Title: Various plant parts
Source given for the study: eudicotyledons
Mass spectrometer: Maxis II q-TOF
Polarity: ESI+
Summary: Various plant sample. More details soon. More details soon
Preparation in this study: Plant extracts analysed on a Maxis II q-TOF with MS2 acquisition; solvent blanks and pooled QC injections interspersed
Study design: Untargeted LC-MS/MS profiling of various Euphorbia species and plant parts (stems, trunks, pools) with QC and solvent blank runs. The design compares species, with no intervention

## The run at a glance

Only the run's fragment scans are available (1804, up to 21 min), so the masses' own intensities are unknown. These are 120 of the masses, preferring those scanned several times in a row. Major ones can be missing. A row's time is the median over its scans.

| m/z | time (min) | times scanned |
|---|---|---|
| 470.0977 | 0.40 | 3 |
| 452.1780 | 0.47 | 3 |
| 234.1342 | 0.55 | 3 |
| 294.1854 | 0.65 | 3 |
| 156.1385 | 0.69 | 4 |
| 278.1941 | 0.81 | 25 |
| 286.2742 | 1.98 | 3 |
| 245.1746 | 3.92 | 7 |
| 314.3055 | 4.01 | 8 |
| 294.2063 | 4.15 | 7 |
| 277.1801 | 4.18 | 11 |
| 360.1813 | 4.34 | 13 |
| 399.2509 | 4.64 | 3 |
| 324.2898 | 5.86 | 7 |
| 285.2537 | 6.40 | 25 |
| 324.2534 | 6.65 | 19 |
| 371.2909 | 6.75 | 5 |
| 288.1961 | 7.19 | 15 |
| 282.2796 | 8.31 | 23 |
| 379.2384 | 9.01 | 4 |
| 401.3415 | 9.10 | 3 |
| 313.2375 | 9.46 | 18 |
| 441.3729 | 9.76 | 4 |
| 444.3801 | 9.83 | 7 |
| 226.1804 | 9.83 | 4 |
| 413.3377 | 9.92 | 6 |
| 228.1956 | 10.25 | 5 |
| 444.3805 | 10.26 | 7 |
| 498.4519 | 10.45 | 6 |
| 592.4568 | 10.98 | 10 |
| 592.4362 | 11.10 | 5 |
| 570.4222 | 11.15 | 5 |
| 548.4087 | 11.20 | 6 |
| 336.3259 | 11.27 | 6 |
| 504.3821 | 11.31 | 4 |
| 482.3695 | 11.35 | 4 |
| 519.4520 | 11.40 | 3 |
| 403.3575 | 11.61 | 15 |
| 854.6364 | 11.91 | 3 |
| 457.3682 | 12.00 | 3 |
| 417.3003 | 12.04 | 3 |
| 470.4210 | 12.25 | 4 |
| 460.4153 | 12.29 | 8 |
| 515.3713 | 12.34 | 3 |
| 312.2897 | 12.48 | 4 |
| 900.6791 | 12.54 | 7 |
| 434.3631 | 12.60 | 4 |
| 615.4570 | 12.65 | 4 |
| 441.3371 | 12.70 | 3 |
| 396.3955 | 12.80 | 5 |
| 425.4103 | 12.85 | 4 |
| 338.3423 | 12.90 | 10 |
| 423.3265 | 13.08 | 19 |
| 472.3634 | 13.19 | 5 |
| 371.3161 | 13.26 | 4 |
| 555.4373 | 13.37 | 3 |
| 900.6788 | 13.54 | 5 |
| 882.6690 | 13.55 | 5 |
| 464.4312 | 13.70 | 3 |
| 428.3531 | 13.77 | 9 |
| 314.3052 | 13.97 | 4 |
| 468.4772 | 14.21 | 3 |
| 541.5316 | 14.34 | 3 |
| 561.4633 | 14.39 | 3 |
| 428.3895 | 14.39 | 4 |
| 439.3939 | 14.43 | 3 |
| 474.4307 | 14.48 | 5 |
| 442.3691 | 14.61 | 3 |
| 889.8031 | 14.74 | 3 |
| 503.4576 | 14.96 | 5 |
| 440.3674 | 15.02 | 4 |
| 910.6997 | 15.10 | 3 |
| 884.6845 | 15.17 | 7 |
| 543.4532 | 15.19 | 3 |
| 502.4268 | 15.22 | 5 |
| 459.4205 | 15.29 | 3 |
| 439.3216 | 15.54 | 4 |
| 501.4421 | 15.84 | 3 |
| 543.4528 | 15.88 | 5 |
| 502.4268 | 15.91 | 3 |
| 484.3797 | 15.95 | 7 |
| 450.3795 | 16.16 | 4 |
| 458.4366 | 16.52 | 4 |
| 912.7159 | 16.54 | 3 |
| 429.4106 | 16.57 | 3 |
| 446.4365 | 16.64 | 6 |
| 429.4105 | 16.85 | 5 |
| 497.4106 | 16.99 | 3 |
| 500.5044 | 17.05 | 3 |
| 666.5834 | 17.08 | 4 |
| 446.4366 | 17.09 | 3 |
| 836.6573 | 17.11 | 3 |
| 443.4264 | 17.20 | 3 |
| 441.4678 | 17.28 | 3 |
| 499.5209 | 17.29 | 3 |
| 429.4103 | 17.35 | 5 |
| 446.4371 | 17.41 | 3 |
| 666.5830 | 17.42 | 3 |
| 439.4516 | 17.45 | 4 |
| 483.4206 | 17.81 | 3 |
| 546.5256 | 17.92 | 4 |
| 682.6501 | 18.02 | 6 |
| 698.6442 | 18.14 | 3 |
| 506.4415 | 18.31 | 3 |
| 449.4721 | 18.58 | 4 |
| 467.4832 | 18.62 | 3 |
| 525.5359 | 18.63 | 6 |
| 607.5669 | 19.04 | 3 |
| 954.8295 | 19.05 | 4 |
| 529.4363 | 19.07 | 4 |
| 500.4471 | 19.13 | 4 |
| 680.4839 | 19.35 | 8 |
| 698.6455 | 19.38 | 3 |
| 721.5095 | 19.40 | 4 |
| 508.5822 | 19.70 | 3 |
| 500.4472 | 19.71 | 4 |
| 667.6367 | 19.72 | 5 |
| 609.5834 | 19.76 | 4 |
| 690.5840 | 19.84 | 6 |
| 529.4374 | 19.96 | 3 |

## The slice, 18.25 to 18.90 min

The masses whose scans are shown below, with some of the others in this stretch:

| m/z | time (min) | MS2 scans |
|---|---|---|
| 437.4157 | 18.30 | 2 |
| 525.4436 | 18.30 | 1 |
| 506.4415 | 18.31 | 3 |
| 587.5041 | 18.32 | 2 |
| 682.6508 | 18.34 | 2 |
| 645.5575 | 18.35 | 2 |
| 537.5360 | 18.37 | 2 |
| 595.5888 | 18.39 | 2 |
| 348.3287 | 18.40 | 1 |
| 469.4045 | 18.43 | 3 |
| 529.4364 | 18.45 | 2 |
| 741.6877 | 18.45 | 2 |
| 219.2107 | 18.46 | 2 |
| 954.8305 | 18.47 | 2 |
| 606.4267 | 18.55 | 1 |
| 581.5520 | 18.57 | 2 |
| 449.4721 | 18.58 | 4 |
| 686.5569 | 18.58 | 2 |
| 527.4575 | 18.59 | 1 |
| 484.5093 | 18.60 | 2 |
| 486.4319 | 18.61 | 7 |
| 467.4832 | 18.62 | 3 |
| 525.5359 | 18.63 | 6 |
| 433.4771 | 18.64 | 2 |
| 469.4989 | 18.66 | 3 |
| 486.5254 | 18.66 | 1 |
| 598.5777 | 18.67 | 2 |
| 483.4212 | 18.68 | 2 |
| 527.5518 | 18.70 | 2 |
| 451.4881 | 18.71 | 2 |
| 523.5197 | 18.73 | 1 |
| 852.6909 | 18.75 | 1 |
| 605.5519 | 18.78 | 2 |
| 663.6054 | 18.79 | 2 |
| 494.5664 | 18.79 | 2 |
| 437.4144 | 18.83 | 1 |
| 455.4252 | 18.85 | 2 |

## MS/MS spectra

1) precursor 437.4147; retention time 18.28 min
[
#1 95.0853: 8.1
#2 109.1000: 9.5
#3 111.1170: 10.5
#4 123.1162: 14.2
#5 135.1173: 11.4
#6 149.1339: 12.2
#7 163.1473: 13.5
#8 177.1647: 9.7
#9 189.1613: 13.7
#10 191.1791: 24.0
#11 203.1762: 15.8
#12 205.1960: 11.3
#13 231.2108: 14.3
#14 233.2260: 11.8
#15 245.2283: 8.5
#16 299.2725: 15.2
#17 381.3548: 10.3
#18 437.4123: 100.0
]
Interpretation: Low-mass fragments fit 111.1170 C8H15+, 95.0853 C7H11+. No formula scored well. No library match.

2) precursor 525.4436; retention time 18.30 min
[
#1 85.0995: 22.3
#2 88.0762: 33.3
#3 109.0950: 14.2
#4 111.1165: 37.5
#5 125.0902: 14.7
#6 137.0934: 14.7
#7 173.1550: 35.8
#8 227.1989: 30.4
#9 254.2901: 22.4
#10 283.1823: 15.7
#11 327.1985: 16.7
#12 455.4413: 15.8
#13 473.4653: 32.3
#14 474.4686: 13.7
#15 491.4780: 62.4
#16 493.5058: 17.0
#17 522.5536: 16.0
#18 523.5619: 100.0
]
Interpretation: Low-mass fragments fit 111.1165 C8H15+, 88.0762 C4H10NO+. No formula scored well. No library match.

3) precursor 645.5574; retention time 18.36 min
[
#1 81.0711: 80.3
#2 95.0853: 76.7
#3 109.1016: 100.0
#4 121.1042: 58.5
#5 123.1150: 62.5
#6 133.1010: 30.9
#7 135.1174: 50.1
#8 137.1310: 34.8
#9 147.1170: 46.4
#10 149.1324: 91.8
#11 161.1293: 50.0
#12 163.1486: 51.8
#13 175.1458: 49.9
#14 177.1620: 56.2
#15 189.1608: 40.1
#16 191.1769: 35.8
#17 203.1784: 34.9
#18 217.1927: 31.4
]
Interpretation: Low-mass fragments fit 147.1170 C11H15+, 133.1010 C10H13+, 109.1016 C8H13+, 95.0853 C7H11+. No formula scored well. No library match.

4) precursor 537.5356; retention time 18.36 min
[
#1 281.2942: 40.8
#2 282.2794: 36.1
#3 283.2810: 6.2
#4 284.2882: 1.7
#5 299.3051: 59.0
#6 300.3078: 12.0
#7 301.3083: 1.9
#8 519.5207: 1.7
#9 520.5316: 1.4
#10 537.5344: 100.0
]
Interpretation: Tentatively N-[2-(hexadecanoylamino)ethyl]hexadecanamide, CCCCCCCCCCCCCCCC(=O)NCCNC(=O)CCCCCCCCCCCCCCC or a related isomer (C34H68N2O2, [M+H]+). Likely class: Fatty Acyls.
Peak formulas, by exact mass:
  281.2942 = C18H37N2+
  282.2794 = C18H36NO+
  299.3051 = C18H39N2O+
  537.5344 = C34H69N2O2+ (precursor)

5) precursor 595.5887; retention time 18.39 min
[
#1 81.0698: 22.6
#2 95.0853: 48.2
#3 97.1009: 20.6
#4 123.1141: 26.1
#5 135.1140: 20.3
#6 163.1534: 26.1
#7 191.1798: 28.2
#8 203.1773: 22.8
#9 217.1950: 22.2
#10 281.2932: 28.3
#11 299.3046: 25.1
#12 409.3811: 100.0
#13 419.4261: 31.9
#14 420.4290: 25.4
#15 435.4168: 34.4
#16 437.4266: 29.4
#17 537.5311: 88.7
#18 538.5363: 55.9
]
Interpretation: Low-mass fragments fit 97.1009 C7H13+, 95.0853 C7H11+, 81.0698 C6H9+. No formula scored well. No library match.

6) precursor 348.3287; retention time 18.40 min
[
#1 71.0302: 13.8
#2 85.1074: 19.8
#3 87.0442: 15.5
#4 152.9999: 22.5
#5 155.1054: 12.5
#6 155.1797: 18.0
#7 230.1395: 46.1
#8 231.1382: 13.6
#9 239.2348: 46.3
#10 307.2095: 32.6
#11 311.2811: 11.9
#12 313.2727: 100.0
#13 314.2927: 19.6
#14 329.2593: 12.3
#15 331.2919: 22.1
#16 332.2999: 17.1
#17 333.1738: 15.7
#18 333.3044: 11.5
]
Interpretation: Low-mass fragments fit 87.0442 C4H7O2+. No formula scored well. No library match.

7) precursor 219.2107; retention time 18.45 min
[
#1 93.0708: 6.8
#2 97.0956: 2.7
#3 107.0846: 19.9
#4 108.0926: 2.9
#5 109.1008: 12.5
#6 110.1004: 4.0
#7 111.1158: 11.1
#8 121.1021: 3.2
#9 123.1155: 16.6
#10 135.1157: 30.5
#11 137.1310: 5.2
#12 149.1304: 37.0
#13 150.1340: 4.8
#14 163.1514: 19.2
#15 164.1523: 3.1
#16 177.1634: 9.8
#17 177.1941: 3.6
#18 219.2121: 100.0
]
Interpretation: Mass differences fit C3H6 to 177.1634. Low-mass fragments fit 111.1158 C8H15+, 109.1008 C8H13+, 107.0846 C8H11+. No formula scored well. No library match.

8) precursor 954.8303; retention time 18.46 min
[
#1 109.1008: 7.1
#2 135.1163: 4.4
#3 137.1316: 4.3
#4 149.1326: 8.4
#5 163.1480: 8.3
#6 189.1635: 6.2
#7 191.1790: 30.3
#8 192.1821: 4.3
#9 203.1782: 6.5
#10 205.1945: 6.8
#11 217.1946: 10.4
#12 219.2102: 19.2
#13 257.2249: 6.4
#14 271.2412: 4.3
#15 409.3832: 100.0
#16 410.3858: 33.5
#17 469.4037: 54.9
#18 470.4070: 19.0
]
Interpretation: Low-mass fragments fit 109.1008 C8H13+. No formula scored well. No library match.

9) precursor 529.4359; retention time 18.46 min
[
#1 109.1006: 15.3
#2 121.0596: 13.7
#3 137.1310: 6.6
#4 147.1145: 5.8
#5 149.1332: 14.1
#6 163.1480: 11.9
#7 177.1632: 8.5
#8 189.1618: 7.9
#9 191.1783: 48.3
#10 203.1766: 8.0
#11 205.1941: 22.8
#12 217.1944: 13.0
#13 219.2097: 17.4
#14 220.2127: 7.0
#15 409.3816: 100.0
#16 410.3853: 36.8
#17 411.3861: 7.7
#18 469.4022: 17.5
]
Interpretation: Candidate ion formulas, none certain: C33H57N2O3+ 0.52. The first would be C33H56N2O3 as [M+H]+. Under C33H57N2O3+: assigned product ions: 469.4022 C32H53O2+, 409.3816 C30H49+, 219.2097 C16H27+, 217.1944 C16H25+, 205.1941 C15H25+, 177.1632 C13H21+, 121.0596 C3H9N2O3+, 109.1006 C8H13+. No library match.

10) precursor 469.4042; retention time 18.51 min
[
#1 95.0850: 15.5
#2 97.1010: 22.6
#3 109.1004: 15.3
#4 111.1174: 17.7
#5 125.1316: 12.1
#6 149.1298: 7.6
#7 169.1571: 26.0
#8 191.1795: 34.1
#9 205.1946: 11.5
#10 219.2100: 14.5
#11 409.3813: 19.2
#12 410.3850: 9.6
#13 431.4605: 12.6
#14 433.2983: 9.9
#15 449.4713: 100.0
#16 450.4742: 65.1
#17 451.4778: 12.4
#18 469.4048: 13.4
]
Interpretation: C32H53O2+; most likely C32H52O2 as [M+H]+. No structure assigned.

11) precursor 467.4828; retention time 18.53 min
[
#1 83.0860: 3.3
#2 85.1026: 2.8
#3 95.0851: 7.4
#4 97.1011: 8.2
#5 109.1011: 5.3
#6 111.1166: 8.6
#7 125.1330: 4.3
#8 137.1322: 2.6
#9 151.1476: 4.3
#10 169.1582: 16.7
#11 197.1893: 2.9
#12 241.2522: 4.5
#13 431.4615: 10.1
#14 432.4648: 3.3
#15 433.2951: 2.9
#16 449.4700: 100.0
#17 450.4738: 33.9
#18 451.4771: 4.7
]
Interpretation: Tentatively 11-hydroxyhentriacontan-16-one, CCCCCCCCCCCCCCCC(=O)CCCCC(O)CCCCCCCCCC or a related isomer (C31H62O2, [M+H]+).
Peak formulas, by exact mass:
  95.0851 = C7H11+
  97.1011 = C7H13+
  109.1011 = C8H13+
  111.1166 = C8H15+
  125.1330 = C9H17+
  151.1476 = C11H19+
  169.1582 = C11H21O+
  241.2522 = C16H33O+
  431.4615 = C31H59+ loss of 2 H2O
  449.4700 = C31H61O+ loss of H2O

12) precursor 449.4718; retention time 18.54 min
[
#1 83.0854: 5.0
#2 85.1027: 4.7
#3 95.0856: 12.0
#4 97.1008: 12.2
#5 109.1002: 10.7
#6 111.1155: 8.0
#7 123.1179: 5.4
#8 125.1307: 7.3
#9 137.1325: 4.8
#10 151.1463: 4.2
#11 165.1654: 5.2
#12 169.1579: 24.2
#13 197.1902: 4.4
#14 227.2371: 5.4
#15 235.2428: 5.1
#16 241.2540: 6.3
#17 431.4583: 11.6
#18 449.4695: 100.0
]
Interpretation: Appears at about the same time as scan 11, and together they fit one molecule, C31H62O2, as [M+H]+ there and [M+H-H2O]+ here. That would make the ion C31H61O+.
Peak formulas, by exact mass:
  83.0854 = C6H11+
  95.0856 = C7H11+
  97.1008 = C7H13+
  109.1002 = C8H13+
  169.1579 = C11H21O+
  197.1902 = C13H25O+
  227.2371 = C15H31O+
  235.2428 = C17H31+
  431.4583 = C31H59+ loss of H2O
  449.4695 = C31H61O+ (precursor)

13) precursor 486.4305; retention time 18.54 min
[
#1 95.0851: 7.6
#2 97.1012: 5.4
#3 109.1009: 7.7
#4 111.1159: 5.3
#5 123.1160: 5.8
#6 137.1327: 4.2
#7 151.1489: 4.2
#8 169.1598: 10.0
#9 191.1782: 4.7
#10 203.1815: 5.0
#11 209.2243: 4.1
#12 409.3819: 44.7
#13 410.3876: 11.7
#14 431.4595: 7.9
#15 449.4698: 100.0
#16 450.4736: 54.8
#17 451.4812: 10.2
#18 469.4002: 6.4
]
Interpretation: The ion is C32H56NO2+. A better scan would help confirm this. Much of the strong signal is not assigned to this ion.

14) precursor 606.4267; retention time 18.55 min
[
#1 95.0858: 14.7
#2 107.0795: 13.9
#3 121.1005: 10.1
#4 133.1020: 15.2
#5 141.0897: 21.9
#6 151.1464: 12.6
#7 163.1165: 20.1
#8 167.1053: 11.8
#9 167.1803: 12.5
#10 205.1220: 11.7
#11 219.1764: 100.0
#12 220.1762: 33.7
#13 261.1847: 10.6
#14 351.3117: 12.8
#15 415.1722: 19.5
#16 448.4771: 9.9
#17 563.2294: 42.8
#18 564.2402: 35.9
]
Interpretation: Low-mass fragments fit 95.0858 C7H11+. No formula scored well. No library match.

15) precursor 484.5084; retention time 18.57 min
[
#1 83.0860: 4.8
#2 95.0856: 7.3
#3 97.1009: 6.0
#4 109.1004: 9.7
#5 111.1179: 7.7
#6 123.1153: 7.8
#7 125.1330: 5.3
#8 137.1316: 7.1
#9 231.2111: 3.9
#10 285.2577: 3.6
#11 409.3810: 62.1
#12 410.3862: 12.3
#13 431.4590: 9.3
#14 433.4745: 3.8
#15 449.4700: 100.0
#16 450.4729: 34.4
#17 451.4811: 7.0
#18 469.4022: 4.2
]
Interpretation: Appears at about the same time as scan 11, and together they fit one molecule, C31H62O2, as [M+H]+ there and [M+NH4]+ here. The ion is then C31H66NO2+.

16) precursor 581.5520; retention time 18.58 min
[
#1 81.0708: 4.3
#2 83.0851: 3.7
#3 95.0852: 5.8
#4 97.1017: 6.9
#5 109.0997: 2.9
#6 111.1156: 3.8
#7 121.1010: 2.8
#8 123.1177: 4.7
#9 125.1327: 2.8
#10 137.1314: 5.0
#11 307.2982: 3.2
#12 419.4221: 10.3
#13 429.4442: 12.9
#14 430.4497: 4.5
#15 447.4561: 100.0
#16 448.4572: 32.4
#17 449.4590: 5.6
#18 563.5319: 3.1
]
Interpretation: Tentative composition C37H73O4+.
Peak formulas, by exact mass:
  95.0852 = C7H11+
  97.1017 = C7H13+
  419.4221 = C29H55O+
  447.4561 = C31H59O+

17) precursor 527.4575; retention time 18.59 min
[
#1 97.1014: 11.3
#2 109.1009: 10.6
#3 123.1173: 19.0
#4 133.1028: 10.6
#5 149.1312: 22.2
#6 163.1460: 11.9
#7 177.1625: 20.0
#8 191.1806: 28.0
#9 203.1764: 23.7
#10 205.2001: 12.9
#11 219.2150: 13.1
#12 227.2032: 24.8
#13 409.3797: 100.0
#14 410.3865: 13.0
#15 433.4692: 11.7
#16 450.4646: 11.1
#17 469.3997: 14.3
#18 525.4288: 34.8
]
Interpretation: Tentative composition C34H59N2O2+. This ion alone may not settle the call.

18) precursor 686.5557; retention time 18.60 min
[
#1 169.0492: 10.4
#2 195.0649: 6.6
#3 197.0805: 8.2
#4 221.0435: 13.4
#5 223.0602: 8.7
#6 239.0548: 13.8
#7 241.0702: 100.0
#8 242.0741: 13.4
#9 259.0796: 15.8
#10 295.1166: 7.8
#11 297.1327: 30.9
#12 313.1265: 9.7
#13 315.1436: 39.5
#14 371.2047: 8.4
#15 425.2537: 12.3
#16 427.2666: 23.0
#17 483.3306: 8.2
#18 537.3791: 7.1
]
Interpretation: Tentative composition C39H76NO8+.
Peak formulas, by exact mass:
  169.0492 = C8H9O4+
  195.0649 = C10H11O4+
  197.0805 = C10H13O4+
  221.0435 = C11H9O5+
  223.0602 = C11H11O5+
  239.0548 = C11H11O6+
  241.0702 = C11H13O6+
  259.0796 = C11H15O7+
  295.1166 = C15H19O6+
  297.1327 = C15H21O6+
  313.1265 = C15H21O7+
  315.1436 = C15H23O7+
  371.2047 = C19H31O7+

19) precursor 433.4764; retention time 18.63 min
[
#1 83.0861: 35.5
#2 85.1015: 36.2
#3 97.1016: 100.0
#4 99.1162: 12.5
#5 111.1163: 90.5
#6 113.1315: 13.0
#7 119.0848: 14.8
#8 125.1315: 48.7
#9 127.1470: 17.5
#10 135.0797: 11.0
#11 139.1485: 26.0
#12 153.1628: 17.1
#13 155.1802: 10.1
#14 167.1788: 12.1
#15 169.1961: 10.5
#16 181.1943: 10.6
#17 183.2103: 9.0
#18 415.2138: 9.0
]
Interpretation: Tentative composition C31H61+. This ion alone may not settle the call.
Peak formulas, by exact mass:
  83.0861 = C6H11+
  85.1015 = C6H13+
  97.1016 = C7H13+
  99.1162 = C7H15+
  111.1163 = C8H15+
  113.1315 = C8H17+
  125.1315 = C9H17+
  127.1470 = C9H19+
  139.1485 = C10H19+
  153.1628 = C11H21+
  155.1802 = C11H23+
  167.1788 = C12H23+
  181.1943 = C13H25+
  183.2103 = C13H27+

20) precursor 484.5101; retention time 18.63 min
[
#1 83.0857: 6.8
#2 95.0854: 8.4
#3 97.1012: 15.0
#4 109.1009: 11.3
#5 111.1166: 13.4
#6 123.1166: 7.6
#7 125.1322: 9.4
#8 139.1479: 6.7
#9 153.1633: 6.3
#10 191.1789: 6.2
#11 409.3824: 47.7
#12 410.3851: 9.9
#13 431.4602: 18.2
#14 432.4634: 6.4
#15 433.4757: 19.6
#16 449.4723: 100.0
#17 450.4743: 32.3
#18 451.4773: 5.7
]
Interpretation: Elutes with scan 11, and together they fit one molecule, C31H62O2, as [M+H]+ there and [M+NH4]+ here. So this ion is probably C31H66NO2+.
Peak formulas, by exact mass:
  83.0857 = C6H11+
  95.0854 = C7H11+
  97.1012 = C7H13+
  109.1009 = C8H13+
  111.1166 = C8H15+
  125.1322 = C9H17+
  139.1479 = C10H19+
  153.1633 = C11H21+
  431.4602 = C31H59+ loss of 2 H2O + NH3
  449.4723 = C31H61O+ loss of H2O + NH3

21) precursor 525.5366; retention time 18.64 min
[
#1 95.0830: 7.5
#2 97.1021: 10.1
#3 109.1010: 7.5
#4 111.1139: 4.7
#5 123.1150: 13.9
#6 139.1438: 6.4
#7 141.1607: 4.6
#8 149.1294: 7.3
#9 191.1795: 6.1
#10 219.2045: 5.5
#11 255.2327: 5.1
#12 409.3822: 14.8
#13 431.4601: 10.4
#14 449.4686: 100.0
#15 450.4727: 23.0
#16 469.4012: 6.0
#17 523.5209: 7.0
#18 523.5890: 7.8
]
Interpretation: The ion is C33H69N2O2+. This ion alone may not settle the call.
Peak formulas, by exact mass:
  109.1010 = C8H13+
  255.2327 = C16H31O2+
  431.4601 = C31H59+
  449.4686 = C31H61O+ loss of C2H8N2O

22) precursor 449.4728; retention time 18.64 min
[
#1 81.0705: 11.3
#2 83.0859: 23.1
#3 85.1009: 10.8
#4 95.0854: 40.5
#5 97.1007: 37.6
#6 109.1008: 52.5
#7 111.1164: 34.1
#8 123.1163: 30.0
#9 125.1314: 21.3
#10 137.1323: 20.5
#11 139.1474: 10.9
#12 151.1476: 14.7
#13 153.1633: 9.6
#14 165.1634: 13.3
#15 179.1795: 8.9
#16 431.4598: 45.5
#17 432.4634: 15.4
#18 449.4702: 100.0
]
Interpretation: Appears at about the same time as scan 11, and the two masses fit one molecule, C31H62O2, as [M+H]+ there and [M+H-H2O]+ here. The ion is then C31H61O+.
Peak formulas, by exact mass:
  81.0705 = C6H9+
  83.0859 = C6H11+
  85.1009 = C6H13+
  95.0854 = C7H11+
  97.1007 = C7H13+
  109.1008 = C8H13+
  111.1164 = C8H15+
  125.1314 = C9H17+
  139.1474 = C10H19+
  151.1476 = C11H19+
  153.1633 = C11H21+
  165.1634 = C12H21+
  179.1795 = C13H23+
  431.4598 = C31H59+ loss of H2O
  449.4702 = C31H61O+ (precursor)

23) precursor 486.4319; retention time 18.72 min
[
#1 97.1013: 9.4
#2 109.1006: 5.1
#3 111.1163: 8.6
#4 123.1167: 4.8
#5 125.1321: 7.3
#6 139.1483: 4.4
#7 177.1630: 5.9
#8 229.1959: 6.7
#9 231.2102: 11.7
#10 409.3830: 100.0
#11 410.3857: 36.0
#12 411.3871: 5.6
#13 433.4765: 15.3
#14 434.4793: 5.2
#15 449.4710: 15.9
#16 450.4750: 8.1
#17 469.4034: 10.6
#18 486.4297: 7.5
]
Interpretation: C32H56NO2+; most likely C32H52O2 as [M+NH4]+. No structure assigned.
Peak formulas, by exact mass:
  97.1013 = C7H13+
  109.1006 = C8H13+
  111.1163 = C8H15+
  125.1321 = C9H17+
  139.1483 = C10H19+
  177.1630 = C13H21+
  229.1959 = C17H25+
  231.2102 = C17H27+
  409.3830 = C30H49+ loss of C2H7NO2
  469.4034 = C32H53O2+ loss of NH3
  486.4297 = C32H56NO2+ (precursor)

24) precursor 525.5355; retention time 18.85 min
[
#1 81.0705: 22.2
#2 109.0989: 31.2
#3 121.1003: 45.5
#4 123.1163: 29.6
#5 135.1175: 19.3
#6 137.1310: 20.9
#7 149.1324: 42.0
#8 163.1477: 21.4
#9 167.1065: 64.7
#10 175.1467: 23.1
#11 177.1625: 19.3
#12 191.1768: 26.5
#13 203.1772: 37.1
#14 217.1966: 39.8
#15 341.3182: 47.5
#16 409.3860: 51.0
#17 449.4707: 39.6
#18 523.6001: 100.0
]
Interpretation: Low-mass fragments fit 81.0705 C6H9+. No formula scored well. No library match.

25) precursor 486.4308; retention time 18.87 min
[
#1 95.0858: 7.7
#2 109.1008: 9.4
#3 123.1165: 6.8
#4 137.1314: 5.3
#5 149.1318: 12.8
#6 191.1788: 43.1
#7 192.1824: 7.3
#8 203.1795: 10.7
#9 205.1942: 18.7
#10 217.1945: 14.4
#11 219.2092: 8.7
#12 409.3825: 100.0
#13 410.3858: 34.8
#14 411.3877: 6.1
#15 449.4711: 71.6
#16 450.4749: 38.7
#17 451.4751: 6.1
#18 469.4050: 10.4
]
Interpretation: C32H56NO2+; most likely C32H52O2 as [M+NH4]+. No structure assigned.
Peak formulas, by exact mass:
  95.0858 = C7H11+
  109.1008 = C8H13+
  203.1795 = C15H23+
  205.1942 = C15H25+
  217.1945 = C16H25+
  219.2092 = C16H27+
  409.3825 = C30H49+ loss of C2H7NO2
  469.4050 = C32H53O2+ loss of NH3

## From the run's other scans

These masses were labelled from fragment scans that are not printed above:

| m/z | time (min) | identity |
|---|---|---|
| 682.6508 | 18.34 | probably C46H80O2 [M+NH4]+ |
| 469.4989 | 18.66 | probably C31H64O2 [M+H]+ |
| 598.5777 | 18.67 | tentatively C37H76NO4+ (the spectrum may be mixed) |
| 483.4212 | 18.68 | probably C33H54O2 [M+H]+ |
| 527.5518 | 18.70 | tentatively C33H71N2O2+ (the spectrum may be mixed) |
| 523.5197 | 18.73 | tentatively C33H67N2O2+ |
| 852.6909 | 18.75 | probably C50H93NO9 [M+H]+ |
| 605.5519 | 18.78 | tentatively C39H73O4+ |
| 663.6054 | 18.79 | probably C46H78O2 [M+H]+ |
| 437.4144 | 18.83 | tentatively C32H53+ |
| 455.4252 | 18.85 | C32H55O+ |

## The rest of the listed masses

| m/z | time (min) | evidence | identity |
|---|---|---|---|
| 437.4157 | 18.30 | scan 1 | unknown |
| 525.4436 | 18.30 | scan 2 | unknown |
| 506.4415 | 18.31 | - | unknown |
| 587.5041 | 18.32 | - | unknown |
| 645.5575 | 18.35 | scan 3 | unknown |
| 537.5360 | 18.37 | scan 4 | tentatively N-[2-(hexadecanoylamino)ethyl]hexadecanamide or an isomer, C34H68N2O2 [M+H]+, usually a lab contaminant |
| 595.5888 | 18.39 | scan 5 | unknown |
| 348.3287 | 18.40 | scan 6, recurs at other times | unknown (perhaps background, or a peak's tail) |
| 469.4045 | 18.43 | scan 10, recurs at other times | probably C32H52O2 [M+H]+ (perhaps background, or a peak's tail) |
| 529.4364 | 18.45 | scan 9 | unknown |
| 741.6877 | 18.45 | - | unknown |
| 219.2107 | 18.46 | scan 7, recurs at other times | unknown (perhaps background, or a peak's tail) |
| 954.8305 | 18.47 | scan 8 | unknown |
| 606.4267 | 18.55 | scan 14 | unknown |
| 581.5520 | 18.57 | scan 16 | tentatively C37H73O4+ |
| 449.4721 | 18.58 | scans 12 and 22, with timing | probably [M+H-H2O]+ of the molecule that gives 467.4832 (tentatively 11-hydroxyhentriacontan-16-one or an isomer) |
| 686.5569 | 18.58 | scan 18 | tentatively C39H76NO8+ |
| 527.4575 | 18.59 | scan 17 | tentatively C34H59N2O2+ |
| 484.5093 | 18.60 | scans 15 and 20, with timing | probably [M+NH4]+ of the molecule that gives 467.4832 (tentatively 11-hydroxyhentriacontan-16-one or an isomer) |
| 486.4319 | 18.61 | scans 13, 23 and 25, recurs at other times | probably C32H52O2 [M+NH4]+ (perhaps background, or a peak's tail) |
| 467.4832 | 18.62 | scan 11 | tentatively 11-hydroxyhentriacontan-16-one or an isomer, C31H62O2 [M+H]+ |
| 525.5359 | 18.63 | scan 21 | probably C33H69N2O2+ |
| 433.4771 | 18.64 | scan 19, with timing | probably [M+H-2H2O]+ of the molecule that gives 469.4989 (C31H64O2) |
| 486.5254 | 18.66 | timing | probably [M+NH4]+ of the molecule that gives 469.4989 (C31H64O2) |
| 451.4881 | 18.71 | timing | probably [M+H-H2O]+ of the molecule that gives 469.4989 (C31H64O2) |
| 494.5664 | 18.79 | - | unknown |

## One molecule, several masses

- At 18.62 min, 3 masses probably come from one molecule, tentatively 11-hydroxyhentriacontan-16-one or an isomer (C31H62O2): 467.4832 [M+H]+, 484.5093 [M+NH4]+ and 449.4721 [M+H-H2O]+.
- At 18.66 min, 4 masses probably come from one molecule, C31H64O2: 469.4989 [M+H]+, 486.5254 [M+NH4]+, 451.4881 [M+H-H2O]+ and 433.4771 [M+H-2H2O]+.